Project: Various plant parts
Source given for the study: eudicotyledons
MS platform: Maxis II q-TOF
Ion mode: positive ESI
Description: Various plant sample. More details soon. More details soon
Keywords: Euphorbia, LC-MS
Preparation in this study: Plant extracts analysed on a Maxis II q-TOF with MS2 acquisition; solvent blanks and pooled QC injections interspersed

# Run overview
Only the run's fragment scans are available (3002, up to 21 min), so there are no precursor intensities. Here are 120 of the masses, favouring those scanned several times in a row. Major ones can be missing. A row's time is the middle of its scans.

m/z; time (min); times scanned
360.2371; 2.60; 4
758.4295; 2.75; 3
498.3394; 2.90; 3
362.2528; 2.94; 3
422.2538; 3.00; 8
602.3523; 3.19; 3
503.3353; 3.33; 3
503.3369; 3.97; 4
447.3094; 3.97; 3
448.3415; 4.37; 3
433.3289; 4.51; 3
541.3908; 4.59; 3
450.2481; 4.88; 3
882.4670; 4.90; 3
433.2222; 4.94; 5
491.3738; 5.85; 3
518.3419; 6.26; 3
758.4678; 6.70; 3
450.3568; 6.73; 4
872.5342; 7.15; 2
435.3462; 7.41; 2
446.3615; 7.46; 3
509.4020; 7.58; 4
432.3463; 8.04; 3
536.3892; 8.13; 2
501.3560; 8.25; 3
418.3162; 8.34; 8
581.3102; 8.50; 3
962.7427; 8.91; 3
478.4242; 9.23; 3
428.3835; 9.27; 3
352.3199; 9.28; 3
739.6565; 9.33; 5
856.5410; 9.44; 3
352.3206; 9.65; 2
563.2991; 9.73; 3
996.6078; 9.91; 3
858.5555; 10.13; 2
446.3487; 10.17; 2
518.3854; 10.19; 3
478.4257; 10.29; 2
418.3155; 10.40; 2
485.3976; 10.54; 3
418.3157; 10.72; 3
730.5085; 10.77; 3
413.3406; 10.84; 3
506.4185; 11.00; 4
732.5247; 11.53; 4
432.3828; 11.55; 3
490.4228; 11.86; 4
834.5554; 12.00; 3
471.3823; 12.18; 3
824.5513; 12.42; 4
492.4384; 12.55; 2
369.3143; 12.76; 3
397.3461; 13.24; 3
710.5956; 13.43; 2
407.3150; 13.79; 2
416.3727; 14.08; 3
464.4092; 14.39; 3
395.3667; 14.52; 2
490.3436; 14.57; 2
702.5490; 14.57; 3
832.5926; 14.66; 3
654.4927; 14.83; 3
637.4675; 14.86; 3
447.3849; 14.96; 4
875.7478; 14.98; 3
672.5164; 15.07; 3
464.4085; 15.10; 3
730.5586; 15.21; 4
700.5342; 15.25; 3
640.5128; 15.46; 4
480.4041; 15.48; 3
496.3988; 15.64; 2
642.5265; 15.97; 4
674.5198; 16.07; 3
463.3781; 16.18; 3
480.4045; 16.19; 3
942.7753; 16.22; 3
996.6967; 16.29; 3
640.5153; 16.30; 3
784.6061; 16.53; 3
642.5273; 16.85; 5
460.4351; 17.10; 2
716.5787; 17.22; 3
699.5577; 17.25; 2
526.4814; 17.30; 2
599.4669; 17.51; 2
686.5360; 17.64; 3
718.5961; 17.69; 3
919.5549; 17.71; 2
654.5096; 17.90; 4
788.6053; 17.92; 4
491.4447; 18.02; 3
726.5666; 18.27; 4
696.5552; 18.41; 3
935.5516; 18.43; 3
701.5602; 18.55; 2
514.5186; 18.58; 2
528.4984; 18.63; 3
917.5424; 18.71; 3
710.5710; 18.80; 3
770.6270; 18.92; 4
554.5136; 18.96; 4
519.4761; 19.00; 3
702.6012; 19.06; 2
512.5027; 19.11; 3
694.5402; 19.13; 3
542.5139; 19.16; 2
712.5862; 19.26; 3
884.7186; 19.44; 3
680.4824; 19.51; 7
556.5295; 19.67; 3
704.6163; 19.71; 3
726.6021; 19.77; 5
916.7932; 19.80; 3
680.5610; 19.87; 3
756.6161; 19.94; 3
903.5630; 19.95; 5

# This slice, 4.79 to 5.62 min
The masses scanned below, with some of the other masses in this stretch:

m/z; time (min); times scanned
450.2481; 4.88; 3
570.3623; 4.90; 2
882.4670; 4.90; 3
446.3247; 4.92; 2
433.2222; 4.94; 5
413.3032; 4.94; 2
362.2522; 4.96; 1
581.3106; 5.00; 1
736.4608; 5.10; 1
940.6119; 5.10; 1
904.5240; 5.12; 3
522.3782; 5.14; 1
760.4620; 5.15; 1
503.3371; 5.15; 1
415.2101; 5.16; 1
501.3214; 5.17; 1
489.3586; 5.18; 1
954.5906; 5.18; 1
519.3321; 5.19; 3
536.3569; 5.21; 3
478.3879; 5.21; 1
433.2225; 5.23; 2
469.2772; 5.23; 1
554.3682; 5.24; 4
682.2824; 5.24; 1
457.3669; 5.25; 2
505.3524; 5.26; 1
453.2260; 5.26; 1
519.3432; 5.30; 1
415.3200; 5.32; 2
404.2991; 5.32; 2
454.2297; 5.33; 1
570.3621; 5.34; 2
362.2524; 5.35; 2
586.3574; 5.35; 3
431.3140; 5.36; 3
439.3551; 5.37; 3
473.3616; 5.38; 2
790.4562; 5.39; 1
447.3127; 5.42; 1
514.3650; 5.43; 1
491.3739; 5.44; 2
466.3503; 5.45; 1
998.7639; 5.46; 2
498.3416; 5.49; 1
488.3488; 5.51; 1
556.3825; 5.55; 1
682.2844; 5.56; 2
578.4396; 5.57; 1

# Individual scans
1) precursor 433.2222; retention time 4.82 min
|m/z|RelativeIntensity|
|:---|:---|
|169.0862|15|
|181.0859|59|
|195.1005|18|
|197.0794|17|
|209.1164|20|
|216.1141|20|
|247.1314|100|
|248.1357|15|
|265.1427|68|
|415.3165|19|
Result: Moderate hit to 3,4-dimethyl-2,5-bis(3,4,5-trimethoxyphenyl)oxolane, COc1cc(C2OC(c3cc(OC)c(OC)c(OC)c3)C(C)C2C)cc(OC)c1OC; C24H32O7 as [M+H]+. The formula is firmer than the structure. Belongs to Lignans, neolignans and related compounds / Furanoid lignans.
Peak assignments: 265.1427 = C15H21O4+ loss of C9H12O3 | 247.1314 = C15H19O3+ loss of C9H14O4 | 209.1164 = C12H17O3+ | 197.0794 = C10H13O4+ | 195.1005 = C11H15O3+ | 181.0859 = C10H13O3+ | 169.0862 = C9H13O3+

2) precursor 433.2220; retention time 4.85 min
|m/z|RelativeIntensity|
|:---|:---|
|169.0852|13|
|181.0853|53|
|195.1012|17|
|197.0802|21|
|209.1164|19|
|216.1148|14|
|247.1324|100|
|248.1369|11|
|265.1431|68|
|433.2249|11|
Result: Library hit: 3,4-dimethyl-2,5-bis(3,4,5-trimethoxyphenyl)oxolane; C24H32O7; [M+H]+; COc1cc(C2OC(c3cc(OC)c(OC)c(OC)c3)C(C)C2C)cc(OC)c1OC.
Peak assignments: 433.2249 = C24H33O7+ precursor | 265.1431 = C15H21O4+ loss of C9H12O3 | 247.1324 = C15H19O3+ loss of C9H14O4 | 209.1164 = C12H17O3+ | 197.0802 = C10H13O4+ | 195.1012 = C11H15O3+ | 181.0853 = C10H13O3+ | 169.0852 = C9H13O3+

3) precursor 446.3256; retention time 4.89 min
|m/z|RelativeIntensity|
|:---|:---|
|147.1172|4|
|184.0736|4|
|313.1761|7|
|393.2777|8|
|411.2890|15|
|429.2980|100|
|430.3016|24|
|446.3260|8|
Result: C27H44NO4+; most likely C27H40O4 as [M+NH4]+. No structure assigned.
Peak assignments: 446.3260 = C27H44NO4+ precursor | 429.2980 = C27H41O4+ loss of NH3 | 411.2890 = C27H39O3+ loss of H2O + NH3 | 393.2777 = C27H37O2+ loss of 2 H2O + NH3

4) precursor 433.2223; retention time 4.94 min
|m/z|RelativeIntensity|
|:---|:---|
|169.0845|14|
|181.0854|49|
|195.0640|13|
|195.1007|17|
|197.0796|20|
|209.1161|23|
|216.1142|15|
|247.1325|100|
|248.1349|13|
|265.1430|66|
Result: Putatively 3,4-dimethyl-2,5-bis(3,4,5-trimethoxyphenyl)oxolane (C24H32O7, [M+H]+): c1c(C2OC(c3cc(OC)c(OC)c(OC)c3)C(C)C2C)cc(OC)c(OC)c1OC.
Peak assignments: 265.1430 = C15H21O4+ loss of C9H12O3 | 247.1325 = C15H19O3+ loss of C9H14O4 | 209.1161 = C12H17O3+ | 197.0796 = C10H13O4+ | 195.1007 = C11H15O3+ | 195.0640 = C10H11O4+ | 181.0854 = C10H13O3+ | 169.0845 = C9H13O3+

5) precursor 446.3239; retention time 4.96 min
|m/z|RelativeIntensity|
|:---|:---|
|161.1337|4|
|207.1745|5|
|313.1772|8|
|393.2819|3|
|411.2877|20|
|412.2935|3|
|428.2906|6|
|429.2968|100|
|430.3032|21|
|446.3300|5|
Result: C27H44NO4+; most likely C27H40O4 as [M+NH4]+. No structure assigned.
Peak assignments: 446.3300 = C27H44NO4+ precursor | 429.2968 = C27H41O4+ loss of NH3 | 411.2877 = C27H39O3+ loss of H2O + NH3 | 207.1745 = C14H23O+

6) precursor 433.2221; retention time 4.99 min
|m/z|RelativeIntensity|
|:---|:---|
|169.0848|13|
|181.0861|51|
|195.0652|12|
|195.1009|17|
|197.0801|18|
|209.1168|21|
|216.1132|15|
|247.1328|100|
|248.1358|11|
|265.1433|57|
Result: [M+H]+, C24H32O7, COc1cc(C2OC(c3cc(OC)c(OC)c(OC)c3)C(C)C2C)cc(OC)c1OC, 3,4-dimethyl-2,5-bis(3,4,5-trimethoxyphenyl)oxolane [level 2]. Belongs to Lignans, neolignans and related compounds / Furanoid lignans.
Peak assignments: 265.1433 = C15H21O4+ loss of C9H12O3 | 247.1328 = C15H19O3+ loss of C9H14O4 | 209.1168 = C12H17O3+ | 197.0801 = C10H13O4+ | 195.1009 = C11H15O3+ | 195.0652 = C10H11O4+ | 181.0861 = C10H13O3+ | 169.0848 = C9H13O3+

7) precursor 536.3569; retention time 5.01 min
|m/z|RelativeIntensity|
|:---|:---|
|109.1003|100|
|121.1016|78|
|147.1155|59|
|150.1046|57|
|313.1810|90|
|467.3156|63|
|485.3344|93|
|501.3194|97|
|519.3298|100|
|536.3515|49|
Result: Ion formula C30H50NO7+; adduct and structure open. This scan alone may not settle the call.
Peak assignments: 536.3515 = C30H50NO7+ precursor | 519.3298 = C30H47O7+ loss of NH3 | 501.3194 = C30H45O6+ loss of H2O + NH3 | 109.1003 = C8H13+

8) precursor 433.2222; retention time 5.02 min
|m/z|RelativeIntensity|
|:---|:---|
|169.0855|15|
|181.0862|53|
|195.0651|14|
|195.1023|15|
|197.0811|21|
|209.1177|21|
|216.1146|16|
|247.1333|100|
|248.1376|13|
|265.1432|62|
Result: C24H32O7, seen as [M+H]+. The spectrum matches 3,4-dimethyl-2,5-bis(3,4,5-trimethoxyphenyl)oxolane, COc1cc(C2OC(c3cc(OC)c(OC)c(OC)c3)C(C)C2C)cc(OC)c1OC (MSI level 2).
Peak assignments: 265.1432 = C15H21O4+ loss of C9H12O3 | 247.1333 = C15H19O3+ loss of C9H14O4 | 209.1177 = C12H17O3+ | 197.0811 = C10H13O4+ | 195.1023 = C11H15O3+ | 195.0651 = C10H11O4+ | 181.0862 = C10H13O3+ | 169.0855 = C9H13O3+

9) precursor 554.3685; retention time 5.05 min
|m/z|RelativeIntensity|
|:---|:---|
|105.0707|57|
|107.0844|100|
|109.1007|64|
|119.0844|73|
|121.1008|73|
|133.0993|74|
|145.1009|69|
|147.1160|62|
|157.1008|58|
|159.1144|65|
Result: C30H52NO8+; most likely C30H48O8 as [M+NH4]+. No structure assigned.
Ranked candidates for C30H48O8 [M+NH4]+: Pladienolide B, CCC(O)C(C)C1OC1CC(C)C=CC=C(C)C1OC(=O)CC(O)CCC(C)(O)C(OC(C)=O)C=CC1C 0.17 | something else 0.83
Peak assignments: 157.1008 = C12H13+ | 145.1009 = C11H13+ | 119.0844 = C9H11+ | 109.1007 = C8H13+ | 107.0844 = C8H11+ | 105.0707 = C8H9+

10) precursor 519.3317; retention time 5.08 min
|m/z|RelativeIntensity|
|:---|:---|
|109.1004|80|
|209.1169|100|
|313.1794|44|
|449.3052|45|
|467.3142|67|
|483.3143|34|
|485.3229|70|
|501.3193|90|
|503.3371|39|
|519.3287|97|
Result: Best ion formula, uncertain: C30H47O7+. This scan alone may not settle the call.
Ranked candidates for C30H46O7 [M+H]+: Cucurbitacin F, CC(C)(O)C=CC(=O)C(C)(O)C1C(O)CC2(C)C3CC=C4C(CC(O)C(O)C4(C)C)C3(C)C(=O)CC12C 0.15 | CC(C)(C=CCC(C(=O)O)C1C(O)CC2(C)C3=CC(=O)C4C(C)(C)C(O)CCC4(C)C3CCC12C)OO 0.04 | something else 0.81
Peak assignments: 519.3287 = C30H47O7+ precursor | 501.3193 = C30H45O6+ loss of H2O | 483.3143 = C30H43O5+ loss of 2 H2O | 313.1794 = C20H25O3+ | 209.1169 = C12H17O3+ | 109.1004 = C8H13+

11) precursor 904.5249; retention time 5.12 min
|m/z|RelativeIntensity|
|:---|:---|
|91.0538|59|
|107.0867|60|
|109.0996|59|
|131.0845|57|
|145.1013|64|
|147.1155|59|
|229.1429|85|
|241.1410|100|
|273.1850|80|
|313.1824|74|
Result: Best ion formula, uncertain: C45H78NO17+. This scan alone may not settle the call.
Peak assignments: 273.1850 = C18H25O2+ | 241.1410 = C13H21O4+ | 229.1429 = C12H21O4+ | 145.1013 = C11H13+ | 131.0845 = C10H11+ | 109.0996 = C8H13+ | 107.0867 = C8H11+ | 91.0538 = C7H7+

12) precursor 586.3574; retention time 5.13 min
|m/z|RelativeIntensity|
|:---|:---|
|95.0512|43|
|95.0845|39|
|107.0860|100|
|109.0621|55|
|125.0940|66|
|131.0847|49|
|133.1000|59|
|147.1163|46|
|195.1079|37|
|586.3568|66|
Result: Ion formula C30H52NO10+; adduct and structure open.
Peak assignments: 586.3568 = C30H52NO10+ precursor | 131.0847 = C10H11+ | 125.0940 = C8H13O+ | 107.0860 = C8H11+ | 95.0845 = C7H11+

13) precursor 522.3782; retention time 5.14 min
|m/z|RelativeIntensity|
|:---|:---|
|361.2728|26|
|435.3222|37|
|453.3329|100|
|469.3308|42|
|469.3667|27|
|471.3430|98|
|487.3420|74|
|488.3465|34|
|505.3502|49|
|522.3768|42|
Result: C30H52NO6+; most likely C30H48O6 as [M+NH4]+. No structure assigned.
Peak assignments: 522.3768 = C30H52NO6+ precursor | 505.3502 = C30H49O6+ loss of NH3 | 487.3420 = C30H47O5+ loss of H2O + NH3 | 469.3308 = C30H45O4+ loss of 2 H2O + NH3 | 361.2728 = C23H37O3+ loss of C7H15NO3

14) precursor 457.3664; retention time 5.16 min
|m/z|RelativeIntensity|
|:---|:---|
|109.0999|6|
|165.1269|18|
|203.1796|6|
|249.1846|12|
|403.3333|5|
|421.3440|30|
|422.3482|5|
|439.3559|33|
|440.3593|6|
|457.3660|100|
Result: C30H49O3+; most likely C30H48O3 as [M+H]+. No structure assigned.
Peak assignments: 457.3660 = C30H49O3+ precursor | 439.3559 = C30H47O2+ loss of H2O | 421.3440 = C30H45O+ loss of 2 H2O | 403.3333 = C30H43+ loss of 3 H2O | 249.1846 = C16H25O2+ | 203.1796 = C15H23+ | 165.1269 = C11H17O+ | 109.0999 = C8H13+

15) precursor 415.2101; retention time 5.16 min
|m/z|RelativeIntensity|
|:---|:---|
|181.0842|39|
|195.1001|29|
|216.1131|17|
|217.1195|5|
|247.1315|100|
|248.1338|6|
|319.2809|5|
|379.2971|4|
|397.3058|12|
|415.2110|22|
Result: Ion formula C24H31O6+; adduct and structure open.
Peak assignments: 415.2110 = C24H31O6+ precursor | 247.1315 = C15H19O3+ loss of C9H12O3 | 217.1195 = C14H17O2+ loss of C10H14O4 | 195.1001 = C11H15O3+ | 181.0842 = C10H13O3+

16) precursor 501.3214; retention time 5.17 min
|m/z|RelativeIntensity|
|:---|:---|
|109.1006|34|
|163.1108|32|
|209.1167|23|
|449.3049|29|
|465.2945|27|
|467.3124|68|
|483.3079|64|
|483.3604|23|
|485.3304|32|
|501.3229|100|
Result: Best ion formula, uncertain: C30H45O6+.
Peak assignments: 501.3229 = C30H45O6+ precursor | 483.3079 = C30H43O5+ loss of H2O | 465.2945 = C30H41O4+ loss of 2 H2O | 209.1167 = C12H17O3+ | 163.1108 = C11H15O+ | 109.1006 = C8H13+

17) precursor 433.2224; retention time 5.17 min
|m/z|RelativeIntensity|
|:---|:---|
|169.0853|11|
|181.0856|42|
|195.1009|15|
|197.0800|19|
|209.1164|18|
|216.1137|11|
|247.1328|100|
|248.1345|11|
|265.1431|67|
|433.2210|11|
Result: 3,4-dimethyl-2,5-bis(3,4,5-trimethoxyphenyl)oxolane, C24H32O7, [M+H]+, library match (level 2). SMILES COc1cc(C2OC(c3cc(OC)c(OC)c(OC)c3)C(C)C2C)cc(OC)c1OC.
Peak assignments: 433.2210 = C24H33O7+ precursor | 265.1431 = C15H21O4+ loss of C9H12O3 | 247.1328 = C15H19O3+ loss of C9H14O4 | 209.1164 = C12H17O3+ | 197.0800 = C10H13O4+ | 195.1009 = C11H15O3+ | 181.0856 = C10H13O3+ | 169.0853 = C9H13O3+

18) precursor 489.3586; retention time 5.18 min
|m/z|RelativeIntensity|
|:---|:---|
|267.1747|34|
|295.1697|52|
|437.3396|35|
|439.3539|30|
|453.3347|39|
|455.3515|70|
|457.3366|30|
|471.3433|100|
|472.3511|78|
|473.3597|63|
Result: Ion formula C30H49O5+; adduct and structure open.
Peak assignments: 471.3433 = C30H47O4+ loss of H2O | 453.3347 = C30H45O3+ loss of 2 H2O | 267.1747 = C19H23O+

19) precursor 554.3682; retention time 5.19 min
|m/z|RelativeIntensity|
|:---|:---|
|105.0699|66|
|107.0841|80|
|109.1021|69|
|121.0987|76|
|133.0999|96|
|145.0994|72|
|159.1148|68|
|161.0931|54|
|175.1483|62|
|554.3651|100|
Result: C30H52NO8+; most likely C30H48O8 as [M+NH4]+. No structure assigned.
Ranked candidates for C30H48O8 [M+NH4]+: Pladienolide B, CCC(O)C(C)C1OC1CC(C)C=CC=C(C)C1OC(=O)CC(O)CCC(C)(O)C(OC(C)=O)C=CC1C 0.16 | something else 0.84
Peak assignments: 554.3651 = C30H52NO8+ precursor | 145.0994 = C11H13+ | 109.1021 = C8H13+ | 107.0841 = C8H11+ | 105.0699 = C8H9+

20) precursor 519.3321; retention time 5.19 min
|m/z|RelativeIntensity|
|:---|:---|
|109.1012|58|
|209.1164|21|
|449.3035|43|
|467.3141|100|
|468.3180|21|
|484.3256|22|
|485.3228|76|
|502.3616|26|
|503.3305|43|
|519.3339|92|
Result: Best ion formula, uncertain: C30H47O7+. This scan alone may not settle the call.

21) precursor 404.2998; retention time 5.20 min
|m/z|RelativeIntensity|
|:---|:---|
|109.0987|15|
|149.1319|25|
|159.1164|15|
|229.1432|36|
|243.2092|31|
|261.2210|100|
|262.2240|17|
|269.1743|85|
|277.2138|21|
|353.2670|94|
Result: C21H42NO6+; most likely C21H38O6 as [M+NH4]+. No structure assigned.
Peak assignments: 277.2138 = C18H29O2+ | 261.2210 = C18H29O+ | 243.2092 = C18H27+ | 229.1432 = C12H21O4+ loss of C9H21NO2

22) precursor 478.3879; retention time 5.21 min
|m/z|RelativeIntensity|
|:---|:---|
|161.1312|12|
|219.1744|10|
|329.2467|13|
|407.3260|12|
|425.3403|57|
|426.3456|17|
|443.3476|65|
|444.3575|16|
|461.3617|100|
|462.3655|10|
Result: C29H52NO4+; most likely C29H48O4 as [M+NH4]+. No structure assigned.
Peak assignments: 461.3617 = C29H49O4+ loss of NH3 | 443.3476 = C29H47O3+ loss of H2O + NH3 | 425.3403 = C29H45O2+ loss of 2 H2O + NH3 | 407.3260 = C29H43O+ | 219.1744 = C15H23O+

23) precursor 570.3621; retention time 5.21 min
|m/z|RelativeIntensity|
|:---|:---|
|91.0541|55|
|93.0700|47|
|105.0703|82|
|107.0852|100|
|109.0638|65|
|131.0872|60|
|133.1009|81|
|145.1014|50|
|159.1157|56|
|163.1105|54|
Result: Ion formula C30H52NO9+; adduct and structure open.
Peak assignments: 163.1105 = C11H15O+ | 145.1014 = C11H13+ | 109.0638 = C7H9O+ | 107.0852 = C8H11+ | 105.0703 = C8H9+ | 93.0700 = C7H9+ | 91.0541 = C7H7+

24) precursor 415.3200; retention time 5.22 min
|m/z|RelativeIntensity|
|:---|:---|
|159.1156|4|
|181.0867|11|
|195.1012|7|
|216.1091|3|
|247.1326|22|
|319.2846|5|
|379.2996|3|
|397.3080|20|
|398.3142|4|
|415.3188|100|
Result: Ion formula C27H43O3+; adduct and structure open. This scan alone may not settle the call.
Ranked candidates for C27H42O3 [M+H]+: delta7-Dafachronic acid, CC(CCCC(C)C1CCC2C3=CCC4CC(=O)CCC4(C)C3CCC21C)C(=O)O 0.13 | something else 0.87
Peak assignments: 415.3188 = C27H43O3+ precursor | 397.3080 = C27H41O2+ loss of H2O | 379.2996 = C27H39O+ loss of 2 H2O | 247.1326 = C15H19O3+ loss of C12H24 | 195.1012 = C11H15O3+ | 181.0867 = C10H13O3+

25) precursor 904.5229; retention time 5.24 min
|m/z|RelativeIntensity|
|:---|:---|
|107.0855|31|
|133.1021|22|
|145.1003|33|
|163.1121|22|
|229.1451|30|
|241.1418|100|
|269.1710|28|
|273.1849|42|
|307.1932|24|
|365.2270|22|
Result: Best ion formula, uncertain: C45H78NO17+. This scan alone may not settle the call.
Peak assignments: 365.2270 = C28H29+ | 273.1849 = C18H25O2+ | 269.1710 = C15H25O4+ | 241.1418 = C13H21O4+ | 163.1121 = C11H15O+ | 145.1003 = C11H13+ | 107.0855 = C8H11+

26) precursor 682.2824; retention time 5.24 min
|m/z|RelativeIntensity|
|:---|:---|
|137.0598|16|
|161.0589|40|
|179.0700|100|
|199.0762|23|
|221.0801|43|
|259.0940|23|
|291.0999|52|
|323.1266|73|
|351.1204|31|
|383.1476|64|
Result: Tentative formulas, best first: C36H44NO12+, score 0.14. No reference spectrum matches.

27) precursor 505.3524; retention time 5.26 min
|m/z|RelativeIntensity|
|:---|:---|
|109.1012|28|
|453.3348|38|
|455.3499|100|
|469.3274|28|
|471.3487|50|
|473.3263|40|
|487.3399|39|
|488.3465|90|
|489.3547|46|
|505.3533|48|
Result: C30H49O6+; most likely C30H48O6 as [M+H]+. No structure assigned.

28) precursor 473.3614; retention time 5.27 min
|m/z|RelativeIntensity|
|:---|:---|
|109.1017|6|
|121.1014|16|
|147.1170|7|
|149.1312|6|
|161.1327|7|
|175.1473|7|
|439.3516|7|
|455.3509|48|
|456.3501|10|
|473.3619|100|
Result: Ion formula C30H49O4+; adduct and structure open.
Peak assignments: 473.3619 = C30H49O4+ precursor | 455.3509 = C30H47O3+ loss of H2O | 109.1017 = C8H13+

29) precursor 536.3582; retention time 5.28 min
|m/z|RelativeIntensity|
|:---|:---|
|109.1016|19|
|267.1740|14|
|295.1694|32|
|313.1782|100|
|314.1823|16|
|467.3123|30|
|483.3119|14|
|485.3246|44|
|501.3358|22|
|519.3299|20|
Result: Ion formula C30H50NO7+; adduct and structure open. This scan alone may not settle the call.

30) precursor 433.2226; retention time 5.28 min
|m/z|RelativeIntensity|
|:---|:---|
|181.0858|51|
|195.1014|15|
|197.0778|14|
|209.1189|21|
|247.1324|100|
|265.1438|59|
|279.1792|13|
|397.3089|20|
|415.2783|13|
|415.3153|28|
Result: [M+H]+ of C24H32O7, probably 3,4-dimethyl-2,5-bis(3,4,5-trimethoxyphenyl)oxolane, COc1cc(C2OC(c3cc(OC)c(OC)c(OC)c3)C(C)C2C)cc(OC)c1OC. Likely class: Furanoid lignans.
Ranked candidates for C24H32O7 [M+H]+: 3,4-dimethyl-2,5-bis(3,4,5-trimethoxyphenyl)oxolane, COc1cc(C2OC(c3cc(OC)c(OC)c(OC)c3)C(C)C2C)cc(OC)c1OC 0.83 | COc1cc(OC)c(C2OC(C)C(c3cc(OC)c(OC)cc3OC)C2C)cc1OC 0.06 | something else 0.11
Peak assignments: 279.1792 = C13H27O6+ loss of C11H6O | 265.1438 = C15H21O4+ loss of C9H12O3 | 247.1324 = C15H19O3+ loss of C9H14O4 | 209.1189 = C12H17O3+ | 195.1014 = C11H15O3+ | 181.0858 = C10H13O3+

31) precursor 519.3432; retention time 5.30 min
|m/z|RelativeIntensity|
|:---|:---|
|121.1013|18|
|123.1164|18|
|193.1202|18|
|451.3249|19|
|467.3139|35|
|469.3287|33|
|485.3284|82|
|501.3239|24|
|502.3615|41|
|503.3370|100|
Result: No formula scored well. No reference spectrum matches.

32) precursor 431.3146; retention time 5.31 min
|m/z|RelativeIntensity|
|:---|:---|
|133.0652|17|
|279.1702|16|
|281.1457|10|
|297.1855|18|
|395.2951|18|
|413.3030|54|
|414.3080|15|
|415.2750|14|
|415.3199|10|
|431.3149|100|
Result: Best ion formula, uncertain: C27H43O4+.
Peak assignments: 431.3149 = C27H43O4+ precursor | 413.3030 = C27H41O3+ loss of H2O | 395.2951 = C27H39O2+ loss of 2 H2O | 133.0652 = C9H9O+

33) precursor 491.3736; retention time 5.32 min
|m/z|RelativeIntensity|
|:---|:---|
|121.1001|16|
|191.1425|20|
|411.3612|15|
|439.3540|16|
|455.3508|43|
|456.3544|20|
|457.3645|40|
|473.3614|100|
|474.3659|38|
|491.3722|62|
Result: Best ion formula, uncertain: C30H51O5+.
Peak assignments: 491.3722 = C30H51O5+ precursor | 473.3614 = C30H49O4+ loss of H2O | 455.3508 = C30H47O3+ loss of 2 H2O | 411.3612 = C29H47O+ loss of CH4O4 | 191.1425 = C13H19O+

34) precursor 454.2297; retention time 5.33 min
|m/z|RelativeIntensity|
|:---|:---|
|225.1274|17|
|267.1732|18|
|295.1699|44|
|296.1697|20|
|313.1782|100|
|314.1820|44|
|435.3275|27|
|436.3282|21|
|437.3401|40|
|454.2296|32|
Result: Best ion formula, uncertain: C27H33O6+. What was isolated is the M+1 isotope of that ion.

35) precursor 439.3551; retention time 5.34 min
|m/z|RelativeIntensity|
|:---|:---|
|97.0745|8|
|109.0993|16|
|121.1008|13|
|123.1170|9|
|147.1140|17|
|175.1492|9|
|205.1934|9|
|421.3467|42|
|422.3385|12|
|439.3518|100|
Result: Best ion formula, uncertain: C30H47O2+.
Peak assignments: 439.3518 = C30H47O2+ precursor | 421.3467 = C30H45O+ loss of H2O | 205.1934 = C15H25+ | 109.0993 = C8H13+

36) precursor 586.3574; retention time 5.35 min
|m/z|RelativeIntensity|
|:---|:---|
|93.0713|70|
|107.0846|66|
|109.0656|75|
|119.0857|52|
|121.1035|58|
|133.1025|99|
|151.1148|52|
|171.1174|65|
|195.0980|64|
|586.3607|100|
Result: Ion formula C30H52NO10+; adduct and structure open. This scan alone may not settle the call.
Peak assignments: 586.3607 = C30H52NO10+ precursor | 171.1174 = C13H15+ | 119.0857 = C9H11+ | 109.0656 = C7H9O+ | 107.0846 = C8H11+ | 93.0713 = C7H9+

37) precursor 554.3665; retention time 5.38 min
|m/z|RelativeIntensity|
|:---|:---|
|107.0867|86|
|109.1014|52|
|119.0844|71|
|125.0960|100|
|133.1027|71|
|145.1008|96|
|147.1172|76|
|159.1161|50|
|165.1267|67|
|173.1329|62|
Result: C30H52NO8+; most likely C30H48O8 as [M+NH4]+. No structure assigned.
Ranked candidates for C30H48O8 [M+NH4]+: Pladienolide B, CCC(O)C(C)C1OC1CC(C)C=CC=C(C)C1OC(=O)CC(O)CCC(C)(O)C(OC(C)=O)C=CC1C 0.17 | something else 0.83
Peak assignments: 173.1329 = C13H17+ | 165.1267 = C11H17O+ | 145.1008 = C11H13+ | 125.0960 = C8H13O+ | 119.0844 = C9H11+ | 109.1014 = C8H13+ | 107.0867 = C8H11+

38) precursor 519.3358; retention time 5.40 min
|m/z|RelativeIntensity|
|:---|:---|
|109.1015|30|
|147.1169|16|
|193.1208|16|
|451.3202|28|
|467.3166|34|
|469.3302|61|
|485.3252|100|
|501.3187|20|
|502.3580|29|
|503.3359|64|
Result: Best ion formula, uncertain: C30H47O7+. This ion alone may not settle the call.

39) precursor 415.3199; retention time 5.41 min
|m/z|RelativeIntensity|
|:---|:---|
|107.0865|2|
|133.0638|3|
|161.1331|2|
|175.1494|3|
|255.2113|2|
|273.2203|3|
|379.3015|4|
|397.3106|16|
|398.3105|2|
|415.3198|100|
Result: C27H43O3+; most likely C27H42O3 as [M+H]+. No structure assigned.
Peak assignments: 415.3198 = C27H43O3+ precursor | 397.3106 = C27H41O2+ loss of H2O | 379.3015 = C27H39O+ loss of 2 H2O | 273.2203 = C19H29O+ loss of C8H14O2 | 255.2113 = C19H27+ loss of C8H16O3 | 133.0638 = C9H9O+ | 107.0865 = C8H11+

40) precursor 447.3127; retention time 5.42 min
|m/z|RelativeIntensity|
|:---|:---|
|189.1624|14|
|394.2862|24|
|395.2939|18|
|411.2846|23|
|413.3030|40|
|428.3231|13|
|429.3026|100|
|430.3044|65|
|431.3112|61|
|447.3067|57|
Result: Ion formula C27H43O5+; adduct and structure open.
Peak assignments: 447.3067 = C27H43O5+ precursor | 429.3026 = C27H41O4+ loss of H2O | 411.2846 = C27H39O3+ loss of 2 H2O | 189.1624 = C14H21+

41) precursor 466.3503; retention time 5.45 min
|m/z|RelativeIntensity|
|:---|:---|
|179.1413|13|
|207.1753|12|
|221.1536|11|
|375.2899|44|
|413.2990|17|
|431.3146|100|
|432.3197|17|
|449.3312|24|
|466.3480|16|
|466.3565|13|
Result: Precursor loses H2O + NH3 to 431.3146, C3H9NO2 to 375.2899. No formula scored well. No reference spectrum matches.

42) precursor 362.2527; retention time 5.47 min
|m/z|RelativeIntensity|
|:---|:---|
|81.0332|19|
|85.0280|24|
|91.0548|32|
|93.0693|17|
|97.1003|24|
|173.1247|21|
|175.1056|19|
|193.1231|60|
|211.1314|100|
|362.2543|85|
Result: Fragments with one fitting formula: 97.1003 C7H13+. No formula scored well. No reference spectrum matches.

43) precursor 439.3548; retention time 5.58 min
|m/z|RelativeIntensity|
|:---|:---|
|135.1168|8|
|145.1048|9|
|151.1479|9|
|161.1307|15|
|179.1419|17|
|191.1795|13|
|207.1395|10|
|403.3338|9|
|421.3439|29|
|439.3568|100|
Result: Ion formula C30H47O2+; adduct and structure open.
Peak assignments: 439.3568 = C30H47O2+ precursor | 421.3439 = C30H45O+ loss of H2O | 403.3338 = C30H43+ loss of 2 H2O | 207.1395 = C13H19O2+ | 191.1795 = C14H23+ | 179.1419 = C12H19O+ | 151.1479 = C11H19+

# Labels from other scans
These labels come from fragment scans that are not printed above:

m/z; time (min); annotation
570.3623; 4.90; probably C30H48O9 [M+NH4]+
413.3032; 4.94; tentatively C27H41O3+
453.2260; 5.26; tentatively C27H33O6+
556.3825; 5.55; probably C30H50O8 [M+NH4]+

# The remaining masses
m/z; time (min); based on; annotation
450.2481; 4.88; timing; probably [M+NH4]+ of the molecule that gives 433.2222 (C24H32O7)
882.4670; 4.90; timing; probably [2M+NH4]+ of the molecule that gives 433.2222 (C24H32O7)
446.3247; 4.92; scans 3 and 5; probably C27H40O4 [M+NH4]+
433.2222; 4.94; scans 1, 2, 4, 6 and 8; putatively 3,4-dimethyl-2,5-bis(3,4,5-trimethoxyphenyl)oxolane, C24H32O7 [M+H]+
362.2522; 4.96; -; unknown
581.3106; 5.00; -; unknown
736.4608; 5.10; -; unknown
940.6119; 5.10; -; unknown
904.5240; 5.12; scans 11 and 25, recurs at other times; tentatively C45H78NO17+ (perhaps background, or a peak's tail)
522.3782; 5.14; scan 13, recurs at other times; probably C30H48O6 [M+NH4]+ (perhaps background, or a peak's tail)
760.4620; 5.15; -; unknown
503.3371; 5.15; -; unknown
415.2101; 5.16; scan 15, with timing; probably [M+H-H2O]+ of the molecule that gives 433.2225 (C24H32O7)
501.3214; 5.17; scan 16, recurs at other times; tentatively C30H45O6+ (perhaps background, or a peak's tail)
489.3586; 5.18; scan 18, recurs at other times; C30H49O5+ (perhaps background, or a peak's tail)
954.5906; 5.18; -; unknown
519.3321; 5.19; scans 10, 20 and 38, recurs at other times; tentatively C30H47O7+ (perhaps background, or a peak's tail)
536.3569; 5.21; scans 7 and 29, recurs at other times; probably C30H50NO7+ (perhaps background, or a peak's tail)
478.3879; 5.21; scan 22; probably C29H48O4 [M+NH4]+
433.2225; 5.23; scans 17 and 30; putatively 3,4-dimethyl-2,5-bis(3,4,5-trimethoxyphenyl)oxolane, C24H32O7 [M+H]+
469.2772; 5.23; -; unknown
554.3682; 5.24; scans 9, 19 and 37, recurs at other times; probably C30H48O8 [M+NH4]+ (perhaps background, or a peak's tail)
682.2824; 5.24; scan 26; unknown
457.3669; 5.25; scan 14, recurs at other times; probably C30H48O3 [M+H]+ (perhaps background, or a peak's tail)
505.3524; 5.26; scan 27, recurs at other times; probably C30H48O6 [M+H]+ (perhaps background, or a peak's tail)
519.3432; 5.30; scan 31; unknown
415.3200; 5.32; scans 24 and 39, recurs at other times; probably C27H42O3 [M+H]+ (perhaps background, or a peak's tail)
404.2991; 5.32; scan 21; probably C21H38O6 [M+NH4]+
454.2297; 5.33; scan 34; perhaps an isotope peak of C27H33O6+
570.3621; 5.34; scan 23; C30H52NO9+
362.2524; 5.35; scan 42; unknown
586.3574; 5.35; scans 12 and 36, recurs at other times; C30H52NO10+ (perhaps background, or a peak's tail)
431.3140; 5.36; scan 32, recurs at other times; tentatively C27H43O4+ (perhaps background, or a peak's tail)
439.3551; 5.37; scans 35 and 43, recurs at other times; tentatively C30H47O2+ (perhaps background, or a peak's tail)
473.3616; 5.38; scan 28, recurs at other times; C30H49O4+ (perhaps background, or a peak's tail)
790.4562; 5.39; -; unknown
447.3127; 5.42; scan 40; C27H43O5+
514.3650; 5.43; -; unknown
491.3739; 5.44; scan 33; tentatively C30H51O5+
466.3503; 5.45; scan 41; unknown
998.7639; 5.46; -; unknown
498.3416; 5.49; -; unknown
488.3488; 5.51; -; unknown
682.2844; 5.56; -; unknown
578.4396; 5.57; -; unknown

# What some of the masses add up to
- At 4.94 min, 3 masses probably come from one molecule, putatively 3,4-dimethyl-2,5-bis(3,4,5-trimethoxyphenyl)oxolane (C24H32O7): 433.2222 [M+H]+, 450.2481 [M+NH4]+ and 882.4670 [2M+NH4]+.
- At 5.23 min, 2 masses probably come from one molecule, putatively 3,4-dimethyl-2,5-bis(3,4,5-trimethoxyphenyl)oxolane (C24H32O7): 433.2225 [M+H]+ and 415.2101 [M+H-H2O]+.